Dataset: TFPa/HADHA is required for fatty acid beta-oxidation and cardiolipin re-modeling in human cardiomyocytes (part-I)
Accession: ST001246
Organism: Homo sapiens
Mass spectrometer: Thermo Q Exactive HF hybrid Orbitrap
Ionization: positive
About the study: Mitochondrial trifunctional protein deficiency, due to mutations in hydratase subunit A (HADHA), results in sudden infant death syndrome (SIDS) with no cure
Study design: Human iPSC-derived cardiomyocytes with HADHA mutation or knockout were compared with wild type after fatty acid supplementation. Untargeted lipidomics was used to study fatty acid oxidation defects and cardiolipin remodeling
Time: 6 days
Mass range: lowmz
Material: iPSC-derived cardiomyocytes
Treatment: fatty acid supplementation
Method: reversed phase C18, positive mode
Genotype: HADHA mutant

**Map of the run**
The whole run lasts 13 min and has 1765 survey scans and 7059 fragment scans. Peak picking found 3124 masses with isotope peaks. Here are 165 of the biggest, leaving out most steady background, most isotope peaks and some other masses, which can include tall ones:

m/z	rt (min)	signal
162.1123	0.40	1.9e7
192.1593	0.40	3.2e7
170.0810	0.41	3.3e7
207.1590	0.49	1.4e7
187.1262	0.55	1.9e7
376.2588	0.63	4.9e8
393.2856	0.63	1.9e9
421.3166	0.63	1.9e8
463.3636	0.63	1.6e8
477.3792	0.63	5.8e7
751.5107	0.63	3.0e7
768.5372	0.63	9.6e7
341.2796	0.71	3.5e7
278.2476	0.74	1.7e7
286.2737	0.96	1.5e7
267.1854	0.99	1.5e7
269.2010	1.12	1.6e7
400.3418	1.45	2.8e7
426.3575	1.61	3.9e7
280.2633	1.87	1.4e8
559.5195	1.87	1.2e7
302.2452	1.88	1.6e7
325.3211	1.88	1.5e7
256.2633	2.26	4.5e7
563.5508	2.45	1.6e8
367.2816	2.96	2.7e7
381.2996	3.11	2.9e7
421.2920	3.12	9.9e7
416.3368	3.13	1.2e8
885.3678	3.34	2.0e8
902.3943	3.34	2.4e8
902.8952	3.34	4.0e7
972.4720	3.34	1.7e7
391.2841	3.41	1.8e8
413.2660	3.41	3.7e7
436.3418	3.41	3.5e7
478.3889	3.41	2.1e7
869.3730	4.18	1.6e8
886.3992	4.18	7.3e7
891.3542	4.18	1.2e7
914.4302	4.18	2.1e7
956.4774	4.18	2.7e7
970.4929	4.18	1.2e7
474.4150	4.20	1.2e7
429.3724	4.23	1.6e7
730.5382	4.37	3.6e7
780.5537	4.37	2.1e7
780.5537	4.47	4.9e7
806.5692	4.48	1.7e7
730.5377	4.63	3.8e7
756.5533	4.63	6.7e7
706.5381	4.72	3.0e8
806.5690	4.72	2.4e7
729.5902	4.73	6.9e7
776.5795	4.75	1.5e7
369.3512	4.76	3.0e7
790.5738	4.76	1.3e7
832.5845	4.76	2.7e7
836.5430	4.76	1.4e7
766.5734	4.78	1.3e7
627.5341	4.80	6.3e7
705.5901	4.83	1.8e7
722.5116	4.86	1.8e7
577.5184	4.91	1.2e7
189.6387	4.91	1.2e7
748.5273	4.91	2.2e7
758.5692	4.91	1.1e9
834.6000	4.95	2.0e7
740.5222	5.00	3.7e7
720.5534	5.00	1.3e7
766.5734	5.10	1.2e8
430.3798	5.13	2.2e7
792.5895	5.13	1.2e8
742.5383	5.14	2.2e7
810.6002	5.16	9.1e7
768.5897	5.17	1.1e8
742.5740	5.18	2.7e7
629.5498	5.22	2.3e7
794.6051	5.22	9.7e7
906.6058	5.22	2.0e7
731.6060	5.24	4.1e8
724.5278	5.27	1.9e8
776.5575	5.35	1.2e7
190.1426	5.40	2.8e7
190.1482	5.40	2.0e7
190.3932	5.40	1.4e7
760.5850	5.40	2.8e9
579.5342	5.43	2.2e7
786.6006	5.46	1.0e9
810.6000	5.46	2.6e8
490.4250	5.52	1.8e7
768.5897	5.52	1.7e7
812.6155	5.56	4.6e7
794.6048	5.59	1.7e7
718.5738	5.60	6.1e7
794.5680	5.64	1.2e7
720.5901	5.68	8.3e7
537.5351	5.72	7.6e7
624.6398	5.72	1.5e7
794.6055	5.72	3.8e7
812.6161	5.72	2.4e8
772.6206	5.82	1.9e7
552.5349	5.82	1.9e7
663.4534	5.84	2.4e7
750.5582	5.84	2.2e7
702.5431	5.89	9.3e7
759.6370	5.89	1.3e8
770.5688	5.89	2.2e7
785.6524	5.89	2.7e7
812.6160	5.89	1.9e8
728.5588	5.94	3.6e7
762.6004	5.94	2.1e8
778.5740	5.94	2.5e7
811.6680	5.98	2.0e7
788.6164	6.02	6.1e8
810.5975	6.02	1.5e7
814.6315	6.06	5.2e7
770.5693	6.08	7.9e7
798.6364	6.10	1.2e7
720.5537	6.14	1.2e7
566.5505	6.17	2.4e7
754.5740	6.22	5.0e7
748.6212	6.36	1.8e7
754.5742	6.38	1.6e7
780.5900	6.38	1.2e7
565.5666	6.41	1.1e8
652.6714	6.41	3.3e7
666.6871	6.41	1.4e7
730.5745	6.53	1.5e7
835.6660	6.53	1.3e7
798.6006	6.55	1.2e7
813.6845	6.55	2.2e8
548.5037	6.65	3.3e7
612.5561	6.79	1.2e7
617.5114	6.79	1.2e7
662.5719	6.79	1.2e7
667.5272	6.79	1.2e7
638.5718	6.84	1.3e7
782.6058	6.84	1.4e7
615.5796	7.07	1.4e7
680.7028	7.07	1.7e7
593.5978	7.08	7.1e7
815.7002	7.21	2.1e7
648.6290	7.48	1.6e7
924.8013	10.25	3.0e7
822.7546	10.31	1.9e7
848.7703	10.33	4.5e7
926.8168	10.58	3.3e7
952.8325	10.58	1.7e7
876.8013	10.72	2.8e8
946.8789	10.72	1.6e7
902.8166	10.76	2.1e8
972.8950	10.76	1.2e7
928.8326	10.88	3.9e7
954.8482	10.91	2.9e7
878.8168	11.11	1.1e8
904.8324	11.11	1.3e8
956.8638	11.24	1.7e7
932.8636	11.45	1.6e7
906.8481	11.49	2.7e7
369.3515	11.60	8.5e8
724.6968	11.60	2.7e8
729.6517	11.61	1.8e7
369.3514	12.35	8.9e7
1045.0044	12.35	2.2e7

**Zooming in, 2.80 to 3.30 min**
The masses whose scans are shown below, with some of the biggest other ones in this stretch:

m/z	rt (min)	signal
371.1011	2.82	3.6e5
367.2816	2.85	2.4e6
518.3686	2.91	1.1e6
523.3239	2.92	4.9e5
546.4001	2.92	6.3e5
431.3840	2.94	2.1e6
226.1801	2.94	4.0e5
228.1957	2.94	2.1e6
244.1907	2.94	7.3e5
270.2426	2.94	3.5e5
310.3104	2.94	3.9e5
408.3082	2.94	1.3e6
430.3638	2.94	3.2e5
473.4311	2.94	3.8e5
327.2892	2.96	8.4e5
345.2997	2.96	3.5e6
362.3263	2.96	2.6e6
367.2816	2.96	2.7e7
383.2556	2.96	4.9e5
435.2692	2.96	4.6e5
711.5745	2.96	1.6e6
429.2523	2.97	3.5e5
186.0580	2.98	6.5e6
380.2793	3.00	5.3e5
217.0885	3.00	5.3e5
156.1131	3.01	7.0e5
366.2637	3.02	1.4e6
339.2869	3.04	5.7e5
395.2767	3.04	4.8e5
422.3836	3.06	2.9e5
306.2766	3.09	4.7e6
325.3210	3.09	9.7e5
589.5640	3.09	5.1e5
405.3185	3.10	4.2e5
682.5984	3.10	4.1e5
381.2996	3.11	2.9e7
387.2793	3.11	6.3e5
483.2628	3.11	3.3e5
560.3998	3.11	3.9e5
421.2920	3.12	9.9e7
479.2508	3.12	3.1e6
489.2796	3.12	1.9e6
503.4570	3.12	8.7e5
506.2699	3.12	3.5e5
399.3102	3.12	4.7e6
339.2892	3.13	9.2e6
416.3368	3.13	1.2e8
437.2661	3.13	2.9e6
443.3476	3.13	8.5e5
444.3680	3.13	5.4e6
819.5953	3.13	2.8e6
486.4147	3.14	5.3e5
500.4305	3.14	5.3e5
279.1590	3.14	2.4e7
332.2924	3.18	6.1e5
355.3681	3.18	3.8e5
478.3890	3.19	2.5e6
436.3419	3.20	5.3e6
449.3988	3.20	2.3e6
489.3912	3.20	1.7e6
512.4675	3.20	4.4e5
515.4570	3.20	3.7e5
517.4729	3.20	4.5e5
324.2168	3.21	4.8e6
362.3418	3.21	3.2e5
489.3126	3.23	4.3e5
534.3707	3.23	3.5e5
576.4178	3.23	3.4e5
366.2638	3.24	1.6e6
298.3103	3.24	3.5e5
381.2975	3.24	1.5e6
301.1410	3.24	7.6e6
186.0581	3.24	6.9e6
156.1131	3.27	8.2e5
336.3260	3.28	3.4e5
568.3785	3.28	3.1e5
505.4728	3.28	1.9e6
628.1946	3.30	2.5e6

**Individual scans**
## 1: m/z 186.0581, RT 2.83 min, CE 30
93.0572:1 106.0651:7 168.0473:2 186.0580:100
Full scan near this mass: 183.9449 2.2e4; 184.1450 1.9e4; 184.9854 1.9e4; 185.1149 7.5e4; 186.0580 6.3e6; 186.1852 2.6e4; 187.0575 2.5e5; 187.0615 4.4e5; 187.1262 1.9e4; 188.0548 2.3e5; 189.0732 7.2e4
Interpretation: Ion formula probably C8H12NO2S+. This spectrum alone may not be enough to confirm it. (p = 0.82).
Peak assignments: 93.0572 C6H7N+•; 106.0651 C7H8N+; 168.0473 C8H10NOS+; 186.0580 C8H12NO2S+ (precursor)

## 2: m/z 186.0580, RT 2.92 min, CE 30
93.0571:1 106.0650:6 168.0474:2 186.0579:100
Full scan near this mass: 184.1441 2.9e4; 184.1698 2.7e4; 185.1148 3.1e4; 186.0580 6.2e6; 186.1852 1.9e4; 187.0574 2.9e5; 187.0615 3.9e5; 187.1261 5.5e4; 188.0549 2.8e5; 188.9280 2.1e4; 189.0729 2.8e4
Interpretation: Ion formula probably C8H12NO2S+. This spectrum alone may not be enough to confirm it. (p = 0.74).
Peak assignments: 93.0571 C6H7N+•; 106.0650 C7H8N+; 168.0474 C8H10NOS+; 186.0579 C8H12NO2S+ (precursor)

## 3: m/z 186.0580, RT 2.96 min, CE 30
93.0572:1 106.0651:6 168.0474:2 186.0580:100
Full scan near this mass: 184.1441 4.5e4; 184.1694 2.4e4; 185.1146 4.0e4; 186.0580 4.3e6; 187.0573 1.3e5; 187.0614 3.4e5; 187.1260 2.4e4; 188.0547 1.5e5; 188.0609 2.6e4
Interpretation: Ion formula probably C8H12NO2S+. This spectrum alone may not be enough to confirm it. (p = 0.71).
Peak assignments: 93.0572 C6H7N+•; 106.0651 C7H8N+; 168.0474 C8H10NOS+; 186.0580 C8H12NO2S+ (precursor)

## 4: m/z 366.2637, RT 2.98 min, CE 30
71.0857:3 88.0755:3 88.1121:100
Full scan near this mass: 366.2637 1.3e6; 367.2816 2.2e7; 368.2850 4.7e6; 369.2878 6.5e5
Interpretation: Ion formula probably C21H36NO4+. (p = 0.74).
Peak assignments: 88.1121 C5H14N+

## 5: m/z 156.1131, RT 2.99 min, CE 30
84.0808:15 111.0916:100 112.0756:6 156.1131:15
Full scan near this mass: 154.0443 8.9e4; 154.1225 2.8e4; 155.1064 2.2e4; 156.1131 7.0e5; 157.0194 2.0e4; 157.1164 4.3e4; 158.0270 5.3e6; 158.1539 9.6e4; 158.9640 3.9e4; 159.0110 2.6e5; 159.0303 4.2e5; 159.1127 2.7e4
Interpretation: Likely formula C7H13N3O ([M+H]+, ion C7H14N3O+). (p = 0.71).
Peak assignments: 84.0808 C5H10N+; 111.0916 C6H11N2+; 112.0756 C6H10NO+; 156.1131 C7H14N3O+ (precursor)

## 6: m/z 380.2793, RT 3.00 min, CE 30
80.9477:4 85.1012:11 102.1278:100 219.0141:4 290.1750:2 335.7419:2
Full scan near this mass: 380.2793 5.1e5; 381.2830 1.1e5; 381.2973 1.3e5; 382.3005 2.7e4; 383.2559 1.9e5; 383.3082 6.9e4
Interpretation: Ion formula probably C22H38NO4+. (p = 0.82).
Peak assignments: 85.1012 C6H13+; 102.1278 C6H16N+

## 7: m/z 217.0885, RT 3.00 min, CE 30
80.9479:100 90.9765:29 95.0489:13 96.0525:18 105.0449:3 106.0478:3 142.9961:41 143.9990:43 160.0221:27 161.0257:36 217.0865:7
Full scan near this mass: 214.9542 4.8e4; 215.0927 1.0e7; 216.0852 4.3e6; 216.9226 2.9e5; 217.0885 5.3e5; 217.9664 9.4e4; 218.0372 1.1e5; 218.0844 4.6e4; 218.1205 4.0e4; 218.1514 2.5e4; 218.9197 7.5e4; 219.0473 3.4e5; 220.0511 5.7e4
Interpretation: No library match. Formula: undetermined. Neutral losses: C4H8 to 161.0257. Small ions: 95.0489 C6H7O+.

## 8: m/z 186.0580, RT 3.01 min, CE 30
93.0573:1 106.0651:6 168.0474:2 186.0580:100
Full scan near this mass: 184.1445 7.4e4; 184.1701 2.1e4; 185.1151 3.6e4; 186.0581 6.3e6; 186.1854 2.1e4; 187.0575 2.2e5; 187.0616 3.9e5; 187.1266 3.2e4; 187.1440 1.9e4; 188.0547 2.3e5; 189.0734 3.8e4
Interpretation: Ion formula probably C8H12NO2S+. This spectrum alone may not be enough to confirm it. (p = 0.76).
Peak assignments: 93.0573 C6H7N+•; 106.0651 C7H8N+; 168.0474 C8H10NOS+; 186.0580 C8H12NO2S+ (precursor)

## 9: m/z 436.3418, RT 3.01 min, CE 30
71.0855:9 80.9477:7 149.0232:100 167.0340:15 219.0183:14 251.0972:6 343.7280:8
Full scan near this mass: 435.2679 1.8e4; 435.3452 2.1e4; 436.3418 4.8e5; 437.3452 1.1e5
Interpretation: Likely formula C26H42O4 ([M+NH4]+, ion C26H46NO4+). (p = 0.91).
Peak assignments: 71.0855 C5H11+; 149.0232 C8H5O3+; 167.0340 C8H7O4+
Structure candidates for C26H42O4 [M+NH4]+, most likely first: 0.11 Dinonyl phthalate, CCCCCCCCCOC(=O)c1ccccc1C(=O)OCCCCCCCCC; 0.05 Octyl decyl phthalate, CCCCCCCCCCOC(=O)c1ccccc1C(=O)OCCCCCCCC; 0.04 1-O-heptyl 2-O-undecyl benzene-1,2-dicarboxylate, CCCCCCCCCCCOC(=O)c1ccccc1C(=O)OCCCCCCC; 0.03 bis(2-ethylheptyl) benzene-1,2-dicarboxylate, CCCCCC(CC)COC(=O)c1ccccc1C(=O)OCC(CC)CCCCC; 0.77 none of these

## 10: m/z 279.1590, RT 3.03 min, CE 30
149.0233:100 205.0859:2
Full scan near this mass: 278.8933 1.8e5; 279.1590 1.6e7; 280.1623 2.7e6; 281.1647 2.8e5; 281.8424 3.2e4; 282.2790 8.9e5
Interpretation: Tentatively Dibutyl phthalate, CCCCOC(=O)c1ccccc1C(=O)OCCCC or a related isomer (C16H22O4, [M+H]+). (p = 0.57).
Peak assignments: 149.0233 C8H5O3+
Structure candidates for C16H22O4 [M+H]+, most likely first: 0.44 Dibutyl phthalate, CCCCOC(=O)c1ccccc1C(=O)OCCCC; 0.06 Diisobutyl phthalate, CC(C)COC(=O)c1ccccc1C(=O)OCC(C)C; 0.05 Octyl hydrogen phthalate, CCCCCCCCOC(=O)c1ccccc1C(=O)O; 0.45 none of these

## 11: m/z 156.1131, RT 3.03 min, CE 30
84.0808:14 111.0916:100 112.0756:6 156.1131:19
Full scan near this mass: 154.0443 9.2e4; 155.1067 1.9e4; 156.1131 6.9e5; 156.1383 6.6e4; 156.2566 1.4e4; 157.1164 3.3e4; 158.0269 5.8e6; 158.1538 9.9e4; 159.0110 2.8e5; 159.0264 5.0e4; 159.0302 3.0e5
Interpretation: Likely formula C7H13N3O ([M+H]+, ion C7H14N3O+). (p = 0.71).
Peak assignments: 84.0808 C5H10N+; 111.0916 C6H11N2+; 112.0756 C6H10NO+; 156.1131 C7H14N3O+ (precursor)

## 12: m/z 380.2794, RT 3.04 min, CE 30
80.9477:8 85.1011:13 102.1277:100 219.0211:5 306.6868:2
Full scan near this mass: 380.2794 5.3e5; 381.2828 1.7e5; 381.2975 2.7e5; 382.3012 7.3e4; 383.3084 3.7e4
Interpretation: Ion formula probably C22H38NO4+. (p = 0.82).
Peak assignments: 85.1011 C6H13+; 102.1277 C6H16N+

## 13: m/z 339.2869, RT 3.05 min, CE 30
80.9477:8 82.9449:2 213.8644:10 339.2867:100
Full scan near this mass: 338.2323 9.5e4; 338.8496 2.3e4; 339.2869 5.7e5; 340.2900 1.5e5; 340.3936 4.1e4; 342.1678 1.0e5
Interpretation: The ion is C19H40NaO3+. Possibly formed in the source.

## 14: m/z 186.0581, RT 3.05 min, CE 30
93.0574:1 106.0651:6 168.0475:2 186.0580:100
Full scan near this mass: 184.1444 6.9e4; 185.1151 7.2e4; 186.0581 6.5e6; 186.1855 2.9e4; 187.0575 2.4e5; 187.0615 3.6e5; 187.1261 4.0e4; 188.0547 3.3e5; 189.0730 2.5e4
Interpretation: Ion formula probably C8H12NO2S+. This spectrum alone may not be enough to confirm it. (p = 0.82).
Peak assignments: 93.0574 C6H7N+•; 106.0651 C7H8N+; 168.0475 C8H10NOS+; 186.0580 C8H12NO2S+ (precursor)

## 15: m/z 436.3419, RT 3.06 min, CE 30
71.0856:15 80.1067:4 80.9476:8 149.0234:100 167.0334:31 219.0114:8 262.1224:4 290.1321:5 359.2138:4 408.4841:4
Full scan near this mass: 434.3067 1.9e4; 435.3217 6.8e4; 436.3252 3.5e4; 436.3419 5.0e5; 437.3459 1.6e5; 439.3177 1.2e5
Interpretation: Likely formula C26H42O4 ([M+NH4]+, ion C26H46NO4+). (p = 0.92).
Peak assignments: 71.0856 C5H11+; 149.0234 C8H5O3+; 167.0334 C8H7O4+
Structure candidates for C26H42O4 [M+NH4]+, most likely first: 0.11 Dinonyl phthalate, CCCCCCCCCOC(=O)c1ccccc1C(=O)OCCCCCCCCC; 0.05 Octyl decyl phthalate, CCCCCCCCCCOC(=O)c1ccccc1C(=O)OCCCCCCCC; 0.04 1-O-heptyl 2-O-undecyl benzene-1,2-dicarboxylate, CCCCCCCCCCCOC(=O)c1ccccc1C(=O)OCCCCCCC; 0.03 bis(2-ethylheptyl) benzene-1,2-dicarboxylate, CCCCCC(CC)COC(=O)c1ccccc1C(=O)OCC(CC)CCCCC; 0.77 none of these

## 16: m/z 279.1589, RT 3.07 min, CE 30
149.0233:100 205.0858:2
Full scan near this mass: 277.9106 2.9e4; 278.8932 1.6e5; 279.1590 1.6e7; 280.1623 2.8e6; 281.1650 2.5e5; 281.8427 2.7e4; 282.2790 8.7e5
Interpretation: Tentatively Dibutyl phthalate, CCCCOC(=O)c1ccccc1C(=O)OCCCC or a related isomer (C16H22O4, [M+H]+). (p = 0.57).
Peak assignments: 149.0233 C8H5O3+
Structure candidates for C16H22O4 [M+H]+, most likely first: 0.44 Dibutyl phthalate, CCCCOC(=O)c1ccccc1C(=O)OCCCC; 0.06 Diisobutyl phthalate, CC(C)COC(=O)c1ccccc1C(=O)OCC(C)C; 0.05 Octyl hydrogen phthalate, CCCCCCCCOC(=O)c1ccccc1C(=O)O; 0.45 none of these

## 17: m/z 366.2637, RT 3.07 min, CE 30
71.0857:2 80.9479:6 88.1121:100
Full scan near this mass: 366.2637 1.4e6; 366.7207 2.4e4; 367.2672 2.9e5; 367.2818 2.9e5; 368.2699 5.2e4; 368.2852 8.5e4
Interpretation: Ion formula probably C21H36NO4+. (p = 0.74).
Peak assignments: 88.1121 C5H14N+

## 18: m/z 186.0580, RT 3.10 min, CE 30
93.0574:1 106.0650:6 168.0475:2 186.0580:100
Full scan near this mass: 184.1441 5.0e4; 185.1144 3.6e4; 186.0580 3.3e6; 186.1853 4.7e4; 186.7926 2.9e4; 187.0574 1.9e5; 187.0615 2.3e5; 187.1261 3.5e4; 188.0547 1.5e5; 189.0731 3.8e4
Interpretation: Ion formula probably C8H12NO2S+. This spectrum alone may not be enough to confirm it. (p = 0.74).
Peak assignments: 93.0574 C6H7N+•; 106.0650 C7H8N+; 168.0475 C8H10NOS+; 186.0580 C8H12NO2S+ (precursor)

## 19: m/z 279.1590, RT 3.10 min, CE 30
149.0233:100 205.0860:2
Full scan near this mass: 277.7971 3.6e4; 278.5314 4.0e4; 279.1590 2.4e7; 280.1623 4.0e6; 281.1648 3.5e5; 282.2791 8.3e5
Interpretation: Likely formula C16H22O4 ([M+H]+, ion C16H23O4+). (p = 0.72).
Peak assignments: 149.0233 C8H5O3+
Structure candidates for C16H22O4 [M+H]+, most likely first: 0.44 Dibutyl phthalate, CCCCOC(=O)c1ccccc1C(=O)OCCCC; 0.10 Diisobutyl phthalate, CC(C)COC(=O)c1ccccc1C(=O)OCC(C)C; 0.06 Octyl hydrogen phthalate, CCCCCCCCOC(=O)c1ccccc1C(=O)O; 0.40 none of these

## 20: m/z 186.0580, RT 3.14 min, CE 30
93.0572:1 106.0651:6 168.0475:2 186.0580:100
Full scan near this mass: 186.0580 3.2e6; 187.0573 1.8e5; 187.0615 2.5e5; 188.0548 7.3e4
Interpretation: Ion formula probably C8H12NO2S+. This spectrum alone may not be enough to confirm it. (p = 0.70).
Peak assignments: 93.0572 C6H7N+•; 106.0651 C7H8N+; 168.0475 C8H10NOS+; 186.0580 C8H12NO2S+ (precursor)

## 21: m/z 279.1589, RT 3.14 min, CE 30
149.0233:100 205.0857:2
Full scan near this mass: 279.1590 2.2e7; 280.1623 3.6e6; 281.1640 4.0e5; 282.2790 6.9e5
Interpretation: Tentatively Dibutyl phthalate, CCCCOC(=O)c1ccccc1C(=O)OCCCC or a related isomer (C16H22O4, [M+H]+). (p = 0.57).
Peak assignments: 149.0233 C8H5O3+
Structure candidates for C16H22O4 [M+H]+, most likely first: 0.44 Dibutyl phthalate, CCCCOC(=O)c1ccccc1C(=O)OCCCC; 0.06 Diisobutyl phthalate, CC(C)COC(=O)c1ccccc1C(=O)OCC(C)C; 0.05 Octyl hydrogen phthalate, CCCCCCCCOC(=O)c1ccccc1C(=O)O; 0.45 none of these

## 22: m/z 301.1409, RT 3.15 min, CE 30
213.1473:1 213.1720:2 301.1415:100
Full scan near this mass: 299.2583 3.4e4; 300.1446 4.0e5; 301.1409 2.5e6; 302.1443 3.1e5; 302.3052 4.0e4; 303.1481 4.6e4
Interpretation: The ion is C16H22NaO4+. A better scan would help confirm this.

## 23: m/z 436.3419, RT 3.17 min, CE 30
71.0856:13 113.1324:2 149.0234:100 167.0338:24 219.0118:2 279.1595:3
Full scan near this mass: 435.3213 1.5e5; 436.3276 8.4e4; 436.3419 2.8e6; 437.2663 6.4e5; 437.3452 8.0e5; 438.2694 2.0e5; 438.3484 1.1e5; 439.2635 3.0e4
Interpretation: Likely formula C26H42O4 ([M+NH4]+, ion C26H46NO4+). (p = 0.93).
Peak assignments: 71.0856 C5H11+; 149.0234 C8H5O3+; 167.0338 C8H7O4+
Structure candidates for C26H42O4 [M+NH4]+, most likely first: 0.11 Dinonyl phthalate, CCCCCCCCCOC(=O)c1ccccc1C(=O)OCCCCCCCCC; 0.05 Octyl decyl phthalate, CCCCCCCCCCOC(=O)c1ccccc1C(=O)OCCCCCCCC; 0.04 1-O-heptyl 2-O-undecyl benzene-1,2-dicarboxylate, CCCCCCCCCCCOC(=O)c1ccccc1C(=O)OCCCCCCC; 0.03 bis(2-ethylheptyl) benzene-1,2-dicarboxylate, CCCCCC(CC)COC(=O)c1ccccc1C(=O)OCC(CC)CCCCC; 0.77 none of these

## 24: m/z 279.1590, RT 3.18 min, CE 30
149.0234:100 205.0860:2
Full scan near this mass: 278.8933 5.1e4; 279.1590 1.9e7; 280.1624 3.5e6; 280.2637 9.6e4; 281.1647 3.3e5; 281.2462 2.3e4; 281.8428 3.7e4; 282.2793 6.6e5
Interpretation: Likely formula C16H22O4 ([M+H]+, ion C16H23O4+). (p = 0.77).
Peak assignments: 149.0234 C8H5O3+
Structure candidates for C16H22O4 [M+H]+, most likely first: 0.44 Dibutyl phthalate, CCCCOC(=O)c1ccccc1C(=O)OCCCC; 0.10 Diisobutyl phthalate, CC(C)COC(=O)c1ccccc1C(=O)OCC(C)C; 0.07 Octyl hydrogen phthalate, CCCCCCCCOC(=O)c1ccccc1C(=O)O; 0.39 none of these

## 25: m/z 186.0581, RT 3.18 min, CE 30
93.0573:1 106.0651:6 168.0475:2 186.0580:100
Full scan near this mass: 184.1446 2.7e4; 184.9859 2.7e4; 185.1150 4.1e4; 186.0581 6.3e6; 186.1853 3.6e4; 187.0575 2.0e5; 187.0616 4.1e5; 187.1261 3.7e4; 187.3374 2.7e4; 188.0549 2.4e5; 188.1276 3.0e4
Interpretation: Ion formula probably C8H12NO2S+. This spectrum alone may not be enough to confirm it. (p = 0.81).
Peak assignments: 93.0573 C6H7N+•; 106.0651 C7H8N+; 168.0475 C8H10NOS+; 186.0580 C8H12NO2S+ (precursor)

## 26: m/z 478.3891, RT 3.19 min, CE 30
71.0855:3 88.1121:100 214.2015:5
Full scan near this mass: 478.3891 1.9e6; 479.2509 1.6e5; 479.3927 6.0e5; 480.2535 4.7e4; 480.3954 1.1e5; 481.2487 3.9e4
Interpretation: Ion formula probably C29H52NO4+. (p = 0.84).
Peak assignments: 88.1121 C5H14N+

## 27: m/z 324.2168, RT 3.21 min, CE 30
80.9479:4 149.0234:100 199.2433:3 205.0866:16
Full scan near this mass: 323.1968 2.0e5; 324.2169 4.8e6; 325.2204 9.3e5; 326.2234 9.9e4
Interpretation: Likely formula C18H26O4 ([M+NH4]+, ion C18H30NO4+). (p = 0.98). Likely class: Benzene and substituted derivatives.
Peak assignments: 149.0234 C8H5O3+
Structure candidates for C18H26O4 [M+NH4]+, most likely first: 0.12 1-O-butyl 2-O-hexyl benzene-1,2-dicarboxylate, CCCCCCOC(=O)c1ccccc1C(=O)OCCCC; 0.88 none of these

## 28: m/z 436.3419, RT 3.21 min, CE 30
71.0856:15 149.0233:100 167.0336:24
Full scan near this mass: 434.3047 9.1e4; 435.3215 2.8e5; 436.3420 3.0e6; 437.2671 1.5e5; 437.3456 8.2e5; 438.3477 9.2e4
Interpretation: Likely formula C26H42O4 ([M+NH4]+, ion C26H46NO4+). (p = 0.93).
Peak assignments: 71.0856 C5H11+; 149.0233 C8H5O3+; 167.0336 C8H7O4+
Structure candidates for C26H42O4 [M+NH4]+, most likely first: 0.11 Dinonyl phthalate, CCCCCCCCCOC(=O)c1ccccc1C(=O)OCCCCCCCCC; 0.05 Octyl decyl phthalate, CCCCCCCCCCOC(=O)c1ccccc1C(=O)OCCCCCCCC; 0.04 1-O-heptyl 2-O-undecyl benzene-1,2-dicarboxylate, CCCCCCCCCCCOC(=O)c1ccccc1C(=O)OCCCCCCC; 0.03 bis(2-ethylheptyl) benzene-1,2-dicarboxylate, CCCCCC(CC)COC(=O)c1ccccc1C(=O)OCC(CC)CCCCC; 0.77 none of these

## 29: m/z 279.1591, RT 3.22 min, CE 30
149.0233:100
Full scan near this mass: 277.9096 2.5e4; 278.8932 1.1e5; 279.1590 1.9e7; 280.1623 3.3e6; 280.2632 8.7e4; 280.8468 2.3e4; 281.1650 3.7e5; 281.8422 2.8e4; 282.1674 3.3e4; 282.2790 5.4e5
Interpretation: Tentatively Dibutyl phthalate, CCCCOC(=O)c1ccccc1C(=O)OCCCC or a related isomer (C16H22O4, [M+H]+). (p = 0.59). Likely class: Benzene and substituted derivatives.
Peak assignments: 149.0233 C8H5O3+
Structure candidates for C16H22O4 [M+H]+, most likely first: 0.44 Dibutyl phthalate, CCCCOC(=O)c1ccccc1C(=O)OCCCC; 0.05 Diisobutyl phthalate, CC(C)COC(=O)c1ccccc1C(=O)OCC(C)C; 0.05 Octyl hydrogen phthalate, CCCCCCCCOC(=O)c1ccccc1C(=O)O; 0.46 none of these

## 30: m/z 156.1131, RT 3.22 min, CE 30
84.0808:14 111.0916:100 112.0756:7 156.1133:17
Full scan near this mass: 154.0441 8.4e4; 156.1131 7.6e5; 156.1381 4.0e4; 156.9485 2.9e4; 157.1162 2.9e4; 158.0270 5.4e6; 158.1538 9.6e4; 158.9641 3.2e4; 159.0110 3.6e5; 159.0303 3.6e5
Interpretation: Likely formula C7H13N3O ([M+H]+, ion C7H14N3O+). (p = 0.71). Likely class: Carboxylic acids and derivatives.
Peak assignments: 84.0808 C5H10N+; 111.0916 C6H11N2+; 112.0756 C6H10NO+; 156.1133 C7H14N3O+ (precursor)

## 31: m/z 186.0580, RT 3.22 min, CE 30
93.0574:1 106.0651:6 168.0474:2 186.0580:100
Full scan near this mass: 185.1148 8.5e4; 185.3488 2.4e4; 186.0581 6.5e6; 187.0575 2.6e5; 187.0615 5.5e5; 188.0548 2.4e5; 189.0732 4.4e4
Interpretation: Ion formula probably C8H12NO2S+. This spectrum alone may not be enough to confirm it. (p = 0.77).
Peak assignments: 93.0574 C6H7N+•; 106.0651 C7H8N+; 168.0474 C8H10NOS+; 186.0580 C8H12NO2S+ (precursor)

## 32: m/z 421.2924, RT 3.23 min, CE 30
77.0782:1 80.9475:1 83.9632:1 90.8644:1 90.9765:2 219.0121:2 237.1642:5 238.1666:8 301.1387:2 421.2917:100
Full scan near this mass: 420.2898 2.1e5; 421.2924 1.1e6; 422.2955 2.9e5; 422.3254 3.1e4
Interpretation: Ion formula probably C23H42NaO5+. A better scan would help confirm this.

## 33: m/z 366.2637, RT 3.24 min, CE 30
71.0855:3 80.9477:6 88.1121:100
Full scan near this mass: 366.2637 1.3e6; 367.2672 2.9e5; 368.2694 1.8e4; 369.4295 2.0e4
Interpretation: Ion formula probably C21H36NO4+. (p = 0.74).
Peak assignments: 88.1121 C5H14N+

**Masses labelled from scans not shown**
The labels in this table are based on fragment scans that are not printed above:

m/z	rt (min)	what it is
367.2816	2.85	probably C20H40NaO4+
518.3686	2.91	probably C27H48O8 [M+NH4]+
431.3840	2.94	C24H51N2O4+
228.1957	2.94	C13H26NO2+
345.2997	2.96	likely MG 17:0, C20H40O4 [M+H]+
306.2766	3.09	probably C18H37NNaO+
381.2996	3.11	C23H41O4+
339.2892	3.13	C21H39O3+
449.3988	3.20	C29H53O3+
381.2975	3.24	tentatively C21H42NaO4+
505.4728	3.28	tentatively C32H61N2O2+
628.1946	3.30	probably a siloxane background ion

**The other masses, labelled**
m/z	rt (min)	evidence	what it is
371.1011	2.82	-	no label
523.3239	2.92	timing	probably [M+Na]+ of the molecule that gives 518.3686 (C27H48O8)
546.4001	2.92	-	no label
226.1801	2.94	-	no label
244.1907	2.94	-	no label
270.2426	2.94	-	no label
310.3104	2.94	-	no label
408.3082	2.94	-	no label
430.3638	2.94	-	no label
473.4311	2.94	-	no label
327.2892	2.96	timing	probably [M+H-H2O]+ of the molecule that gives 345.2997 (likely MG 17:0)
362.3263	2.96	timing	probably [M+NH4]+ of the molecule that gives 345.2997 (likely MG 17:0)
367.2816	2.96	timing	probably [M+Na]+ of the molecule that gives 345.2997 (likely MG 17:0)
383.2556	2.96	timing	probably [M+K]+ of the molecule that gives 345.2997 (likely MG 17:0)
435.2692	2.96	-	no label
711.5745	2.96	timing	probably [2M+Na]+ of the molecule that gives 345.2997 (likely MG 17:0)
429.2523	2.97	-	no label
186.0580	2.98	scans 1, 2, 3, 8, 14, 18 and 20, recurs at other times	tentatively C8H12NO2S+ (perhaps background, or a peak's tail)
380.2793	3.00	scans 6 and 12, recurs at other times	tentatively C22H38NO4+ (perhaps background, or a peak's tail)
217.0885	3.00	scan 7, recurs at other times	no label (perhaps background, or a peak's tail)
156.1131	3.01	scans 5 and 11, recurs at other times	probably C7H13N3O [M+H]+ (perhaps background, or a peak's tail)
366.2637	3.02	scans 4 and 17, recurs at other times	tentatively C21H36NO4+ (perhaps background, or a peak's tail)
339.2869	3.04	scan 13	probably C19H40NaO3+
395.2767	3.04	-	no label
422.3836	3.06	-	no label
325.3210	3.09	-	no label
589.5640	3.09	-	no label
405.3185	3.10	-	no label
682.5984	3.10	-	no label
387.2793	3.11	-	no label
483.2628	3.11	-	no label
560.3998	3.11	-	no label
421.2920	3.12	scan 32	tentatively C23H42NaO5+, which with 399.3102, 416.3368, 437.2661 and 819.5953 fits [M+Na]+ of C23H42O5
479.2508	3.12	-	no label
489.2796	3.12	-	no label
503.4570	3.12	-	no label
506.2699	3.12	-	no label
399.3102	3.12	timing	probably [M+H]+ of the molecule that gives 421.2920 (tentatively C23H42O5)
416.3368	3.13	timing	probably [M+NH4]+ of the molecule that gives 421.2920 (tentatively C23H42O5)
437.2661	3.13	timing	probably [M+K]+ of the molecule that gives 421.2920 (tentatively C23H42O5)
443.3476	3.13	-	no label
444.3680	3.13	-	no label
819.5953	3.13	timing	probably [2M+Na]+ of the molecule that gives 421.2920 (tentatively C23H42O5)
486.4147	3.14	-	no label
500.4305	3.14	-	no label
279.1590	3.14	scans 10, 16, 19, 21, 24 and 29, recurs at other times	tentatively Dibutyl phthalate or an isomer, C16H22O4 [M+H]+, usually a lab contaminant (perhaps background, or a peak's tail)
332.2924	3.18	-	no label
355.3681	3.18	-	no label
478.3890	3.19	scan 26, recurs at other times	tentatively C29H52NO4+ (perhaps background, or a peak's tail)
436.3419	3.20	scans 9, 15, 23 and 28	probably C26H42O4 [M+NH4]+
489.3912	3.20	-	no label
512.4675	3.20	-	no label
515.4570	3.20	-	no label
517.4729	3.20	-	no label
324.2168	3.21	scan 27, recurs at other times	probably C18H26O4 [M+NH4]+ (perhaps background, or a peak's tail)
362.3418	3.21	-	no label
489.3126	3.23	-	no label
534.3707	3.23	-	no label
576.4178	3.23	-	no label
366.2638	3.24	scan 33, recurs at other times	tentatively C21H36NO4+ (perhaps background, or a peak's tail)
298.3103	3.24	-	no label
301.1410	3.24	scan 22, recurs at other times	probably C16H22NaO4+ (perhaps background, or a peak's tail)
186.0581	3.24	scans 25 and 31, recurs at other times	tentatively C8H12NO2S+ (perhaps background, or a peak's tail)
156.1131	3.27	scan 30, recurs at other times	probably C7H13N3O [M+H]+ (perhaps background, or a peak's tail)
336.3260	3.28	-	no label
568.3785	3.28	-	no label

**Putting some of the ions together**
- At 2.91 min, 2 masses probably come from one molecule, C27H48O8: 518.3686 [M+NH4]+ and 523.3239 [M+Na]+.
- At 2.96 min, 6 masses probably come from one molecule, likely MG 17:0 (C20H40O4): 345.2997 [M+H]+, 367.2816 [M+Na]+, 362.3263 [M+NH4]+, 383.2556 [M+K]+, 327.2892 [M+H-H2O]+ and 711.5745 [2M+Na]+.
- At 3.12 min, 5 masses probably come from one molecule, C23H42O5: 421.2920 [M+Na]+, 399.3102 [M+H]+, 416.3368 [M+NH4]+, 437.2661 [M+K]+ and 819.5953 [2M+Na]+.